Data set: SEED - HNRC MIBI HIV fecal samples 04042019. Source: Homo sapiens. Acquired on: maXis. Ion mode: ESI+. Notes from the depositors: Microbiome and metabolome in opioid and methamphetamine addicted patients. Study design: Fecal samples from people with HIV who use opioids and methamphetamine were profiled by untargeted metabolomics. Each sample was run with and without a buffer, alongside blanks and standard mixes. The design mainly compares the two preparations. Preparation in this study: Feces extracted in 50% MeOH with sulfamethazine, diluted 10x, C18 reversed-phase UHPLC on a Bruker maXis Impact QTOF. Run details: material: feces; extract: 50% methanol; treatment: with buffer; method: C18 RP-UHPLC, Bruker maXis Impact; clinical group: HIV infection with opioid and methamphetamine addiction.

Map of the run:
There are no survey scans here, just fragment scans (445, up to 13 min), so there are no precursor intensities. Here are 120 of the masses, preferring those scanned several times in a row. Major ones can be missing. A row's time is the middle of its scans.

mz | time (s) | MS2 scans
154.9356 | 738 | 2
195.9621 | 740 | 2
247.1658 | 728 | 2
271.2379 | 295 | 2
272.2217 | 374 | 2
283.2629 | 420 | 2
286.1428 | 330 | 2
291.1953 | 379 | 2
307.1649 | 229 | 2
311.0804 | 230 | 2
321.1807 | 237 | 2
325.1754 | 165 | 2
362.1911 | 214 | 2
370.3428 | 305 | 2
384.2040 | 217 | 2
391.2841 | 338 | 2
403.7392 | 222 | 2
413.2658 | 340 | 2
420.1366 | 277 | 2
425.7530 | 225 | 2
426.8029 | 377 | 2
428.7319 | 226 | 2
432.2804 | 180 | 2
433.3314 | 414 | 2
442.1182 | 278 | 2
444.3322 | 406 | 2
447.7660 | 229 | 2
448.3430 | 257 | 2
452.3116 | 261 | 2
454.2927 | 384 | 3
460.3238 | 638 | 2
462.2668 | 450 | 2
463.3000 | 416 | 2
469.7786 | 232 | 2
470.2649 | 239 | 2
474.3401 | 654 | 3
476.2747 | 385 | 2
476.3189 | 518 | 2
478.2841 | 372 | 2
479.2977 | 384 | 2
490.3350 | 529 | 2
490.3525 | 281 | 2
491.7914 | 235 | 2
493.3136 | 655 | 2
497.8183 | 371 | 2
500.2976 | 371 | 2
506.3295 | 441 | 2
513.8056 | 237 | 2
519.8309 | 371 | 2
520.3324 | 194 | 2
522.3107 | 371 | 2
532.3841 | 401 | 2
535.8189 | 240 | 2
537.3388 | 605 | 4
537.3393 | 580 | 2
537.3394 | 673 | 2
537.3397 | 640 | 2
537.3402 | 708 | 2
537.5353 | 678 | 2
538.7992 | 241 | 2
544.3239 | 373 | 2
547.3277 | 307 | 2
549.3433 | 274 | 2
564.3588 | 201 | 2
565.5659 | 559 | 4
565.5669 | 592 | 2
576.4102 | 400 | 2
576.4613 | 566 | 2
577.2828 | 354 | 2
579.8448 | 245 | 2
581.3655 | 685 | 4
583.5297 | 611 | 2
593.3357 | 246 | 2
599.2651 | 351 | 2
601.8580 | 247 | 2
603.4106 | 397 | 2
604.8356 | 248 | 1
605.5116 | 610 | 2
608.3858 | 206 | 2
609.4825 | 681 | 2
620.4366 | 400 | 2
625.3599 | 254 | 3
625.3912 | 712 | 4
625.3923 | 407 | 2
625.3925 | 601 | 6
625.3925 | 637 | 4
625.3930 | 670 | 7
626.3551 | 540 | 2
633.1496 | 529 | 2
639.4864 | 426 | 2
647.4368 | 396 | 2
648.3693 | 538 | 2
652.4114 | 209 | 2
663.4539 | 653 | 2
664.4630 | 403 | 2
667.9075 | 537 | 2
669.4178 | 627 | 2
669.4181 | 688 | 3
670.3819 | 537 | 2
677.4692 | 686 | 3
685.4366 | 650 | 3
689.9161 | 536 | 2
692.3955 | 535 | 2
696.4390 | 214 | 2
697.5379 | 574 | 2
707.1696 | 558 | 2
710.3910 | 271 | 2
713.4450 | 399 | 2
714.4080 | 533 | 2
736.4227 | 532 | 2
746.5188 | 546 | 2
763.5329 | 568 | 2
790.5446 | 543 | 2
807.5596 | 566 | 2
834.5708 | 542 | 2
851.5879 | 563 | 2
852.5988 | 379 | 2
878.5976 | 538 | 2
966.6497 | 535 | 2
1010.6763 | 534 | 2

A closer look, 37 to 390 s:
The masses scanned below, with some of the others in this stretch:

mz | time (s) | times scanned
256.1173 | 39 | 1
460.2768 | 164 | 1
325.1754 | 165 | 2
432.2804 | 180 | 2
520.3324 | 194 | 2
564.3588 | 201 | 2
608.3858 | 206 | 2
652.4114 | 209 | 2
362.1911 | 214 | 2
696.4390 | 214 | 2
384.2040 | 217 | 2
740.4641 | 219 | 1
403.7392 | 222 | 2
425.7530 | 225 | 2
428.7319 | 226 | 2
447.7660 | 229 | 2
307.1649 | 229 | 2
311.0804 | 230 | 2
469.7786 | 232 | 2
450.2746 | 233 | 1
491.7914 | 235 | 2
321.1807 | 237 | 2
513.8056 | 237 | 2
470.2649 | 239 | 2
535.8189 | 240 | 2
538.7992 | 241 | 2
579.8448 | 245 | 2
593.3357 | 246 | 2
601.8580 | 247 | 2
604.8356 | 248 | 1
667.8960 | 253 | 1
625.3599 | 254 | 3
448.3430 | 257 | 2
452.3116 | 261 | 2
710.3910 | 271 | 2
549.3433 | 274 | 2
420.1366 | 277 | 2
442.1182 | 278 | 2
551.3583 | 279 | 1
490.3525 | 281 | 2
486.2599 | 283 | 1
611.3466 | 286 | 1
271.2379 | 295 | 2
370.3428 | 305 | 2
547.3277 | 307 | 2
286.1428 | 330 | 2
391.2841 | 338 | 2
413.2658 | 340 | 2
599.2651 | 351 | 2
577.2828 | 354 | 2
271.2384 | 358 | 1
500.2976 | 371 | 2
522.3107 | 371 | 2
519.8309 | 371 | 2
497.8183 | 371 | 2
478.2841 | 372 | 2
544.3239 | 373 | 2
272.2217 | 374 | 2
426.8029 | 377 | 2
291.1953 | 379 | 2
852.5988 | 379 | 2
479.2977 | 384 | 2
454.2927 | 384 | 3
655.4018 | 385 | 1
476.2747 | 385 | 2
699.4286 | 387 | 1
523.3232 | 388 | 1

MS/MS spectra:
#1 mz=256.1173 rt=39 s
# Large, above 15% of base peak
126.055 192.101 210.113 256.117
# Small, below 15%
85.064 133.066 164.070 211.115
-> Ion C12H18NO5+, likely [M+H]+ of C12H17NO5; structure open. Likely class: Carboxylic acids and derivatives.
Fragment ions:
- 85.064 = C5H9O+
- 126.055 = C6H8NO2+
- 133.066 = C9H9O+
- 164.070 = C9H10NO2+ (loss of C3H8O3)
- 192.101 = C11H14NO2+ (loss of CH2O2 + H2O)
- 210.113 = C11H16NO3+ (loss of CH2O2)
- 256.117 = precursor

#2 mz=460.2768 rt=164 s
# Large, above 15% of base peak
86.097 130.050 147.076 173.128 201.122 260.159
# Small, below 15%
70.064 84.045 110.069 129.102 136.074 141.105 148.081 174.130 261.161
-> Ion C20H38N5O7+, likely [M+H]+ of C20H37N5O7; structure open.
Fragment ions:
- 70.064 = C4H8N+
- 84.045 = C4H6NO+
- 86.097 = C5H12N+
- 129.102 = C6H13N2O+
- 130.050 = C5H8NO3+
- 147.076 = C5H11N2O3+
- 173.128 = C8H17N2O2+
- 260.159 = C11H22N3O4+

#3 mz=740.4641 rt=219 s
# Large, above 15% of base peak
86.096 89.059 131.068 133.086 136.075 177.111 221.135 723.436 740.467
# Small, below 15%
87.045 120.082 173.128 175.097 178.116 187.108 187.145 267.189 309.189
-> The ion is C32H70NO17+. Likely class: Organooxygen compounds.
Fragment ions:
- 87.045 = C4H7O2+
- 89.059 = C4H9O2+
- 133.086 = C6H13O3+
- 175.097 = C8H15O4+
- 177.111 = C8H17O4+
- 309.189 = C14H29O7+
- 723.436 = C32H67O17+ (loss of NH3)
- 740.467 = precursor

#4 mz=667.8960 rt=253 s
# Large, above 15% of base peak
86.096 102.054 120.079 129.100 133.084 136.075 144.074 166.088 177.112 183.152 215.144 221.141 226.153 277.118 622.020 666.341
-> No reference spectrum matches. No confident formula. Small ions: 102.054 C4H8NO2+, 86.096 C5H12N+. Possible markers: 86.096 (leucine or isoleucine immonium).

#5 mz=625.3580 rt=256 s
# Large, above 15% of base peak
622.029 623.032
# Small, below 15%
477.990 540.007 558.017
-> Best ion formula, uncertain: C34H49N4O7+. A better scan would help confirm this. Much of the strong signal is not assigned to this ion.

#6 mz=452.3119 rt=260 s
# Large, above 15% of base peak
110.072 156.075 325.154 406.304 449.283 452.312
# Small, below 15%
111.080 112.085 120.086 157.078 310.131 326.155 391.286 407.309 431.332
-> Best ion formula, uncertain: C27H43NNaO3+. Another ion of the same compound would help confirm this.
Fragment ions:
- 111.080 = C7H11O+
- 406.304 = C26H41NNaO+ (loss of CH2O2)
- 452.312 = precursor

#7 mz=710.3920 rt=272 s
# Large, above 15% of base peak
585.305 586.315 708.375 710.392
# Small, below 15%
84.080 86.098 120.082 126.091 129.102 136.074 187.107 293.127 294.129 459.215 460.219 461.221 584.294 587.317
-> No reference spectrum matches. No confident formula. Small ions: 86.098 C5H12N+, 84.080 C5H10N+.

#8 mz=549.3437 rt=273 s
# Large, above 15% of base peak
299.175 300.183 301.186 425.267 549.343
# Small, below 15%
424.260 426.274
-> Ion C32H45N4O4+, likely [M+H]+ of C32H44N4O4; structure open. A better scan would help confirm this.
Fragment ions:
- 299.175 = C18H23N2O2+
- 425.267 = C27H37O4+
- 426.274 = C25H36N3O3+
- 549.343 = precursor

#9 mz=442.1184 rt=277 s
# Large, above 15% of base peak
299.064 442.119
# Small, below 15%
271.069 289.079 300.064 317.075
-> Likely Dolutegravir, CC1CCOC2Cn3cc(C(=O)NCc4ccc(F)cc4F)c(=O)c(O)c3C(=O)N12 (C20H19F2N3O5, [M+Na]+).
Ranked candidates for C20H19F2N3O5 [M+Na]+:
- Dolutegravir, CC1CCOC2Cn3cc(C(=O)NCc4ccc(F)cc4F)c(=O)c(O)c3C(=O)N12 0.87
- other 0.13

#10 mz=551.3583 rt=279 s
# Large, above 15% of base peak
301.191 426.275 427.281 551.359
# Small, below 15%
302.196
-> Best ion formula, uncertain: C32H47N4O4+.
Fragment ions:
- 301.191 = C18H25N2O2+
- 551.359 = precursor

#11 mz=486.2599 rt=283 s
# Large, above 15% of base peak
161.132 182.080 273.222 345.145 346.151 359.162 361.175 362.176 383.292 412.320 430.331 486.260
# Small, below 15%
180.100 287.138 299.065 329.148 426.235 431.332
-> Ion C26H36N3O6+, likely [M+H]+ of C26H35N3O6; structure open. A better scan would help confirm this.
Fragment ions:
- 161.132 = C12H17+
- 180.100 = C10H14NO2+
- 182.080 = C9H12NO3+
- 273.222 = C19H29O+
- 287.138 = C16H19N2O3+
- 299.065 = C15H11N2O5+
- 329.148 = C18H21N2O4+
- 361.175 = C19H25N2O5+
- 426.235 = C24H32N3O4+ (loss of C2H4O2)
- 486.260 = precursor

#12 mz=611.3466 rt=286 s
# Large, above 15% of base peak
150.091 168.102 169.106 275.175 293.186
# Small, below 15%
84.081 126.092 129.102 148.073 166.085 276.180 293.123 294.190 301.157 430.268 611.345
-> Ion C33H47N4O7+, likely [M+H]+ of C33H46N4O7; structure open. Likely class: Tetrapyrroles and derivatives.
Fragment ions:
- 84.081 = C5H10N+
- 126.092 = C7H12NO+
- 129.102 = C6H13N2O+
- 150.091 = C9H12NO+
- 166.085 = C9H12NO2+
- 168.102 = C9H14NO2+
- 275.175 = C16H23N2O2+
- 293.123 = C13H17N4O4+
- 293.186 = C16H25N2O3+
- 301.157 = C22H21O+
- 430.268 = C24H36N3O4+
- 611.345 = precursor

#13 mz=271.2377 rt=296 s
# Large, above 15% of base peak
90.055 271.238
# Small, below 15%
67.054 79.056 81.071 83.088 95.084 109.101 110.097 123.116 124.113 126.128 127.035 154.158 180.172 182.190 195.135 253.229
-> Best ion formula, uncertain: C15H31N2O2+.
Fragment ions:
- 67.054 = C5H7+
- 81.071 = C6H9+
- 90.055 = C3H8NO2+
- 95.084 = C7H11+
- 109.101 = C8H13+
- 110.097 = C7H12N+
- 123.116 = C9H15+
- 124.113 = C8H14N+
- 126.128 = C8H16N+
- 154.158 = C10H20N+
- 182.190 = C12H24N+ (loss of C3H7NO2)
- 253.229 = C15H29N2O+ (loss of H2O)
- 271.238 = precursor

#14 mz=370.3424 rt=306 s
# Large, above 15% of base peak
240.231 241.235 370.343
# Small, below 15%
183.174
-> Ion C21H44N3O2+, likely [M+H]+ of C21H43N3O2; structure open.
Ranked candidates for C21H43N3O2 [M+H]+:
- N-[3-[4-(2-hydroxyethyl)piperazin-1-yl]propyl]dodecanamide, CCCCCCCCCCCC(=O)NCCCN1CCN(CCO)CC1 0.18
- CCCCCCCCCCCC(=O)NCCCNCCCCNC(C)=O (in silico) 0.15
- other 0.67
Fragment ions:
- 183.174 = C12H23O+
- 240.231 = C15H30NO+
- 370.343 = precursor

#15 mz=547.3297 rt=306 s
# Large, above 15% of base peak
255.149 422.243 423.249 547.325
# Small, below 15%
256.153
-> Ion C32H43N4O4+, likely [M+H]+ of C32H42N4O4; structure open. Likely class: Tetrapyrroles and derivatives.
Fragment ions:
- 255.149 = C16H19N2O+
- 547.325 = precursor

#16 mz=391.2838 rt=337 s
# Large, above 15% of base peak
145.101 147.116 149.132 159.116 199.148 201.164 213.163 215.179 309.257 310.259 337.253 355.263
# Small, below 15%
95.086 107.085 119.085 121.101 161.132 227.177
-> [M+H]+, C24H38O4, CC(CCC(=O)O)C1CCC2C3CCC4CC(O)CCC4(C)C3CC(=O)C12C, 12-Ketolithocholic acid [level 2].
Fragment ions:
- 95.086 = C7H11+
- 107.085 = C8H11+
- 119.085 = C9H11+
- 121.101 = C9H13+
- 145.101 = C11H13+
- 147.116 = C11H15+
- 149.132 = C11H17+
- 159.116 = C12H15+
- 161.132 = C12H17+
- 199.148 = C15H19+
- 201.164 = C15H21+
- 213.163 = C16H21+
- 215.179 = C16H23+
- 227.177 = C17H23+
- 309.257 = C23H33+
- 337.253 = C24H33O+ (loss of 3 H2O)
- 355.263 = C24H35O2+ (loss of 2 H2O)

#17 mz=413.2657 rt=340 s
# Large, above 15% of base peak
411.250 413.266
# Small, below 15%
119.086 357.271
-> Elutes with scan 16, and the two masses fit one molecule, C24H38O4, as [M+H]+ there and [M+Na]+ here. The ion is then C24H38NaO4+.

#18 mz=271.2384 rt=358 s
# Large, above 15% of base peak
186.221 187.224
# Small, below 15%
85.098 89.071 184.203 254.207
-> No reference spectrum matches. Candidate ion formulas, none certain: C15H31N2O2+, score 0.33. Small ions: 89.071 C3H9N2O+.

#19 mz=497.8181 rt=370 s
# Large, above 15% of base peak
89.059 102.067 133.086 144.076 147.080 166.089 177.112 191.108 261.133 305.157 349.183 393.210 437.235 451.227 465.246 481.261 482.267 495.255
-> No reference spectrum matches. No confident formula. Small ions: 89.059 C4H9O2+. Possible markers: 89.059 (polyethylene glycol unit).

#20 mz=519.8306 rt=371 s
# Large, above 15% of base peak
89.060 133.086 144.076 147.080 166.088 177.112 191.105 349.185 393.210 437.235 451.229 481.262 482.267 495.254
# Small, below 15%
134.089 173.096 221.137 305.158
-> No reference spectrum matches. No confident formula. Small ions: 89.060 C4H9O2+. Possible markers: 89.060 (polyethylene glycol unit).

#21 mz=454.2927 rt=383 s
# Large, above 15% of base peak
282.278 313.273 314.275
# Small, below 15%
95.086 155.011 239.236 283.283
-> [M+H]+ of LPE 16:0, C21H44NO7P (rule-based lipid annotation). Branching and the place of the chain on the backbone are not determined.
Fragment ions:
- 95.086 = C7H11+
- 155.011 = C3H8O5P+
- 239.236 = C16H31O+
- 282.278 = C18H36NO+
- 313.273 = C19H37O3+

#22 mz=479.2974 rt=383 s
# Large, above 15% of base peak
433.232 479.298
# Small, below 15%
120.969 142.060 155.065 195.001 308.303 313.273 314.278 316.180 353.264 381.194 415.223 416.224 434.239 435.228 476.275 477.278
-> The ion is C25H44NaO7+. Another ion of the same compound would help confirm this.

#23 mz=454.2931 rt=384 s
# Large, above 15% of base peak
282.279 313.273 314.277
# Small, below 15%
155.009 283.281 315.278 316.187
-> [M+H]+ of LPE 16:0, C21H44NO7P (rule-based lipid annotation).
Fragment ions:
- 155.009 = C3H8O5P+
- 282.279 = C18H36NO+
- 313.273 = C19H37O3+
- 316.187 = C12H31NO6P+

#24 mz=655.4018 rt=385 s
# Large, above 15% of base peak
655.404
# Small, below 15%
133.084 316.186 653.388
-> The ion is C33H60NaO11+. Another ion of the same compound would help confirm this.

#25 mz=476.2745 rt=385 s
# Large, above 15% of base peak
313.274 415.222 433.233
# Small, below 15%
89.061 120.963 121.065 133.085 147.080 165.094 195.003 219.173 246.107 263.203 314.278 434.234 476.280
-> Comes out with scan 21, and the two masses fit one molecule, C21H44NO7P, as [M+H]+ there and [M+Na]+ here. Tentatively the lipid LPE 16:0 (C21H44NO7P, [M+Na]+).
Fragment ions:
- 121.065 = C8H9O+
- 133.085 = C6H13O3+
- 147.080 = C10H11O+
- 313.274 = C19H37O3+
- 415.222 = C19H37NaO6P+ (loss of C2H7NO)
- 433.233 = C19H39NaO7P+ (loss of C2H5N)

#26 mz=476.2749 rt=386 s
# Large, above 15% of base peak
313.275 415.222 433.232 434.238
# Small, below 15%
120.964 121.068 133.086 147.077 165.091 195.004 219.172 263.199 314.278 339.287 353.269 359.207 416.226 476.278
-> Appears at about the same time as scan 21, and together they fit one molecule, C21H44NO7P, as [M+H]+ there and [M+Na]+ here. Tentative: LPE 16:0 (C21H44NO7P, [M+Na]+). Compound class: lysophosphatidylethanolamine.
Fragment ions:
- 313.275 = C19H37O3+
- 415.222 = C19H37NaO6P+ (loss of C2H7NO)
- 433.232 = C19H39NaO7P+ (loss of C2H5N)
- 476.278 = precursor

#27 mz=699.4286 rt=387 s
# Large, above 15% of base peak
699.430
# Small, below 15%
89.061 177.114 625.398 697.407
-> The ion is C35H64NaO12+. Another ion of the same compound would help confirm this.

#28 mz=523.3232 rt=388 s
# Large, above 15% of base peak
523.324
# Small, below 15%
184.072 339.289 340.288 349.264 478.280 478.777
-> Ion C27H48NaO8+, likely [M+Na]+ of C27H48O8; structure open. Likely class: Benzene and substituted derivatives. Another ion of the same compound would help confirm this.

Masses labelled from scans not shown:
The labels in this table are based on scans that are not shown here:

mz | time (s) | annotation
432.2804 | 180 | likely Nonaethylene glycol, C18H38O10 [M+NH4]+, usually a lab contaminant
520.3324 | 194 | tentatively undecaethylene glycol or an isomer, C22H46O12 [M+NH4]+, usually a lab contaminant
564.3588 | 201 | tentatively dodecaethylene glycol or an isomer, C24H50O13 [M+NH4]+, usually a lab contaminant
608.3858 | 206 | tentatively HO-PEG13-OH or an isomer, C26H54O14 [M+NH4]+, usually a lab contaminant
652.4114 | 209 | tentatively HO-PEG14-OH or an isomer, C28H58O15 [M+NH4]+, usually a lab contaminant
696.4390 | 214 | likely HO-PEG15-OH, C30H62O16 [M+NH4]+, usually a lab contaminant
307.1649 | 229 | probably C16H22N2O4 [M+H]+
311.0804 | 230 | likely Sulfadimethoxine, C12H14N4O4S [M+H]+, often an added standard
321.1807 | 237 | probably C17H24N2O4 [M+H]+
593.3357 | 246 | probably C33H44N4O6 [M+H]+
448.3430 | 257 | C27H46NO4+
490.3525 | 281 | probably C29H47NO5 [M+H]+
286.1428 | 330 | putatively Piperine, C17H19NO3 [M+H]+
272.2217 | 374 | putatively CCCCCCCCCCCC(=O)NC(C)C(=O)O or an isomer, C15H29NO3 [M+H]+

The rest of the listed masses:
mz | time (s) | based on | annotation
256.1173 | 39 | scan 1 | probably C12H17NO5 [M+H]+
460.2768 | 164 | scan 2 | probably C20H37N5O7 [M+H]+
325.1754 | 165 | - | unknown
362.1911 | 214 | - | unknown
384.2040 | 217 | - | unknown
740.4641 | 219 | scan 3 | C32H70NO17+, in a PEG-type series, so probably a contaminant
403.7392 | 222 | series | probably a PEG-type polymer or detergent, one of a series 44.026 Da apart in neutral mass
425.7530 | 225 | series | probably a PEG-type polymer or detergent, one of a series 44.026 Da apart in neutral mass
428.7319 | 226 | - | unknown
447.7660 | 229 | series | probably a PEG-type polymer or detergent, one of a series 44.026 Da apart in neutral mass
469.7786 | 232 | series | probably a PEG-type polymer or detergent, one of a series 44.026 Da apart in neutral mass
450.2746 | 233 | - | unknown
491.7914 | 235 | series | probably a PEG-type polymer or detergent, one of a series 44.026 Da apart in neutral mass
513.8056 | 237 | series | probably a PEG-type polymer or detergent, one of a series 44.026 Da apart in neutral mass
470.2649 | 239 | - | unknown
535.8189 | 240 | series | probably a PEG-type polymer or detergent, one of a series 44.026 Da apart in neutral mass
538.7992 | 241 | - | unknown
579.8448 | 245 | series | probably a PEG-type polymer or detergent, one of a series 44.026 Da apart in neutral mass
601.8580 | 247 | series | probably a PEG-type polymer or detergent, one of a series 44.026 Da apart in neutral mass
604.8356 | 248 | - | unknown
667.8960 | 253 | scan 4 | unknown
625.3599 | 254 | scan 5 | tentatively C34H49N4O7+ (the spectrum may be mixed)
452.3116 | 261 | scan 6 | tentatively C27H43NNaO3+
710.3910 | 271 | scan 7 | unknown
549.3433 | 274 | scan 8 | probably C32H44N4O4 [M+H]+
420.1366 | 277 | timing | probably [M+H]+ of the molecule that gives 442.1182 (likely Dolutegravir)
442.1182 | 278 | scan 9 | likely Dolutegravir, C20H19F2N3O5 [M+Na]+
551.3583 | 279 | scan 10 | tentatively C32H47N4O4+
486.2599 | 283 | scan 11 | probably C26H35N3O6 [M+H]+
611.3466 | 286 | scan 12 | probably C33H46N4O7 [M+H]+
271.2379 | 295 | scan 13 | tentatively C15H31N2O2+
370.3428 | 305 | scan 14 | probably C21H43N3O2 [M+H]+
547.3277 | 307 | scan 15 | probably C32H42N4O4 [M+H]+
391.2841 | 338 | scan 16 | putatively 12-Ketolithocholic acid, C24H38O4 [M+H]+
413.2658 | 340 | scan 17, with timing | probably [M+Na]+ of the molecule that gives 391.2841 (putatively 12-Ketolithocholic acid)
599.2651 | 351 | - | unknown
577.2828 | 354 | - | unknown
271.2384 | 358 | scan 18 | unknown
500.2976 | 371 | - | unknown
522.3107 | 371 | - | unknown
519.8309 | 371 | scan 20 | unknown
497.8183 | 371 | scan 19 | unknown
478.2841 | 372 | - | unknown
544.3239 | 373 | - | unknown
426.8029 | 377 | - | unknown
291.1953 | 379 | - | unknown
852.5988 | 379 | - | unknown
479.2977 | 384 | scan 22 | probably C25H44NaO7+
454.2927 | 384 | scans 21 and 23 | LPE 16:0, C21H44NO7P [M+H]+
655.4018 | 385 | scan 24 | probably C33H60NaO11+
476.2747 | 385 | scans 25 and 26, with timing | probably [M+Na]+ of the molecule that gives 454.2927 (LPE 16:0)
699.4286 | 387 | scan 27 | probably C35H64NaO12+
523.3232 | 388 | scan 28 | probably C27H48O8 [M+Na]+

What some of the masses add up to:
- At 278 s, 2 masses probably come from one molecule, likely Dolutegravir (C20H19F2N3O5): 442.1182 [M+Na]+ and 420.1366 [M+H]+.
- At 338 s, 2 masses probably come from one molecule, putatively 12-Ketolithocholic acid (C24H38O4): 391.2841 [M+H]+ and 413.2658 [M+Na]+.
- At 384 s, 2 masses probably come from one molecule, LPE 16:0 (C21H44NO7P): 454.2927 [M+H]+ and 476.2747 [M+Na]+.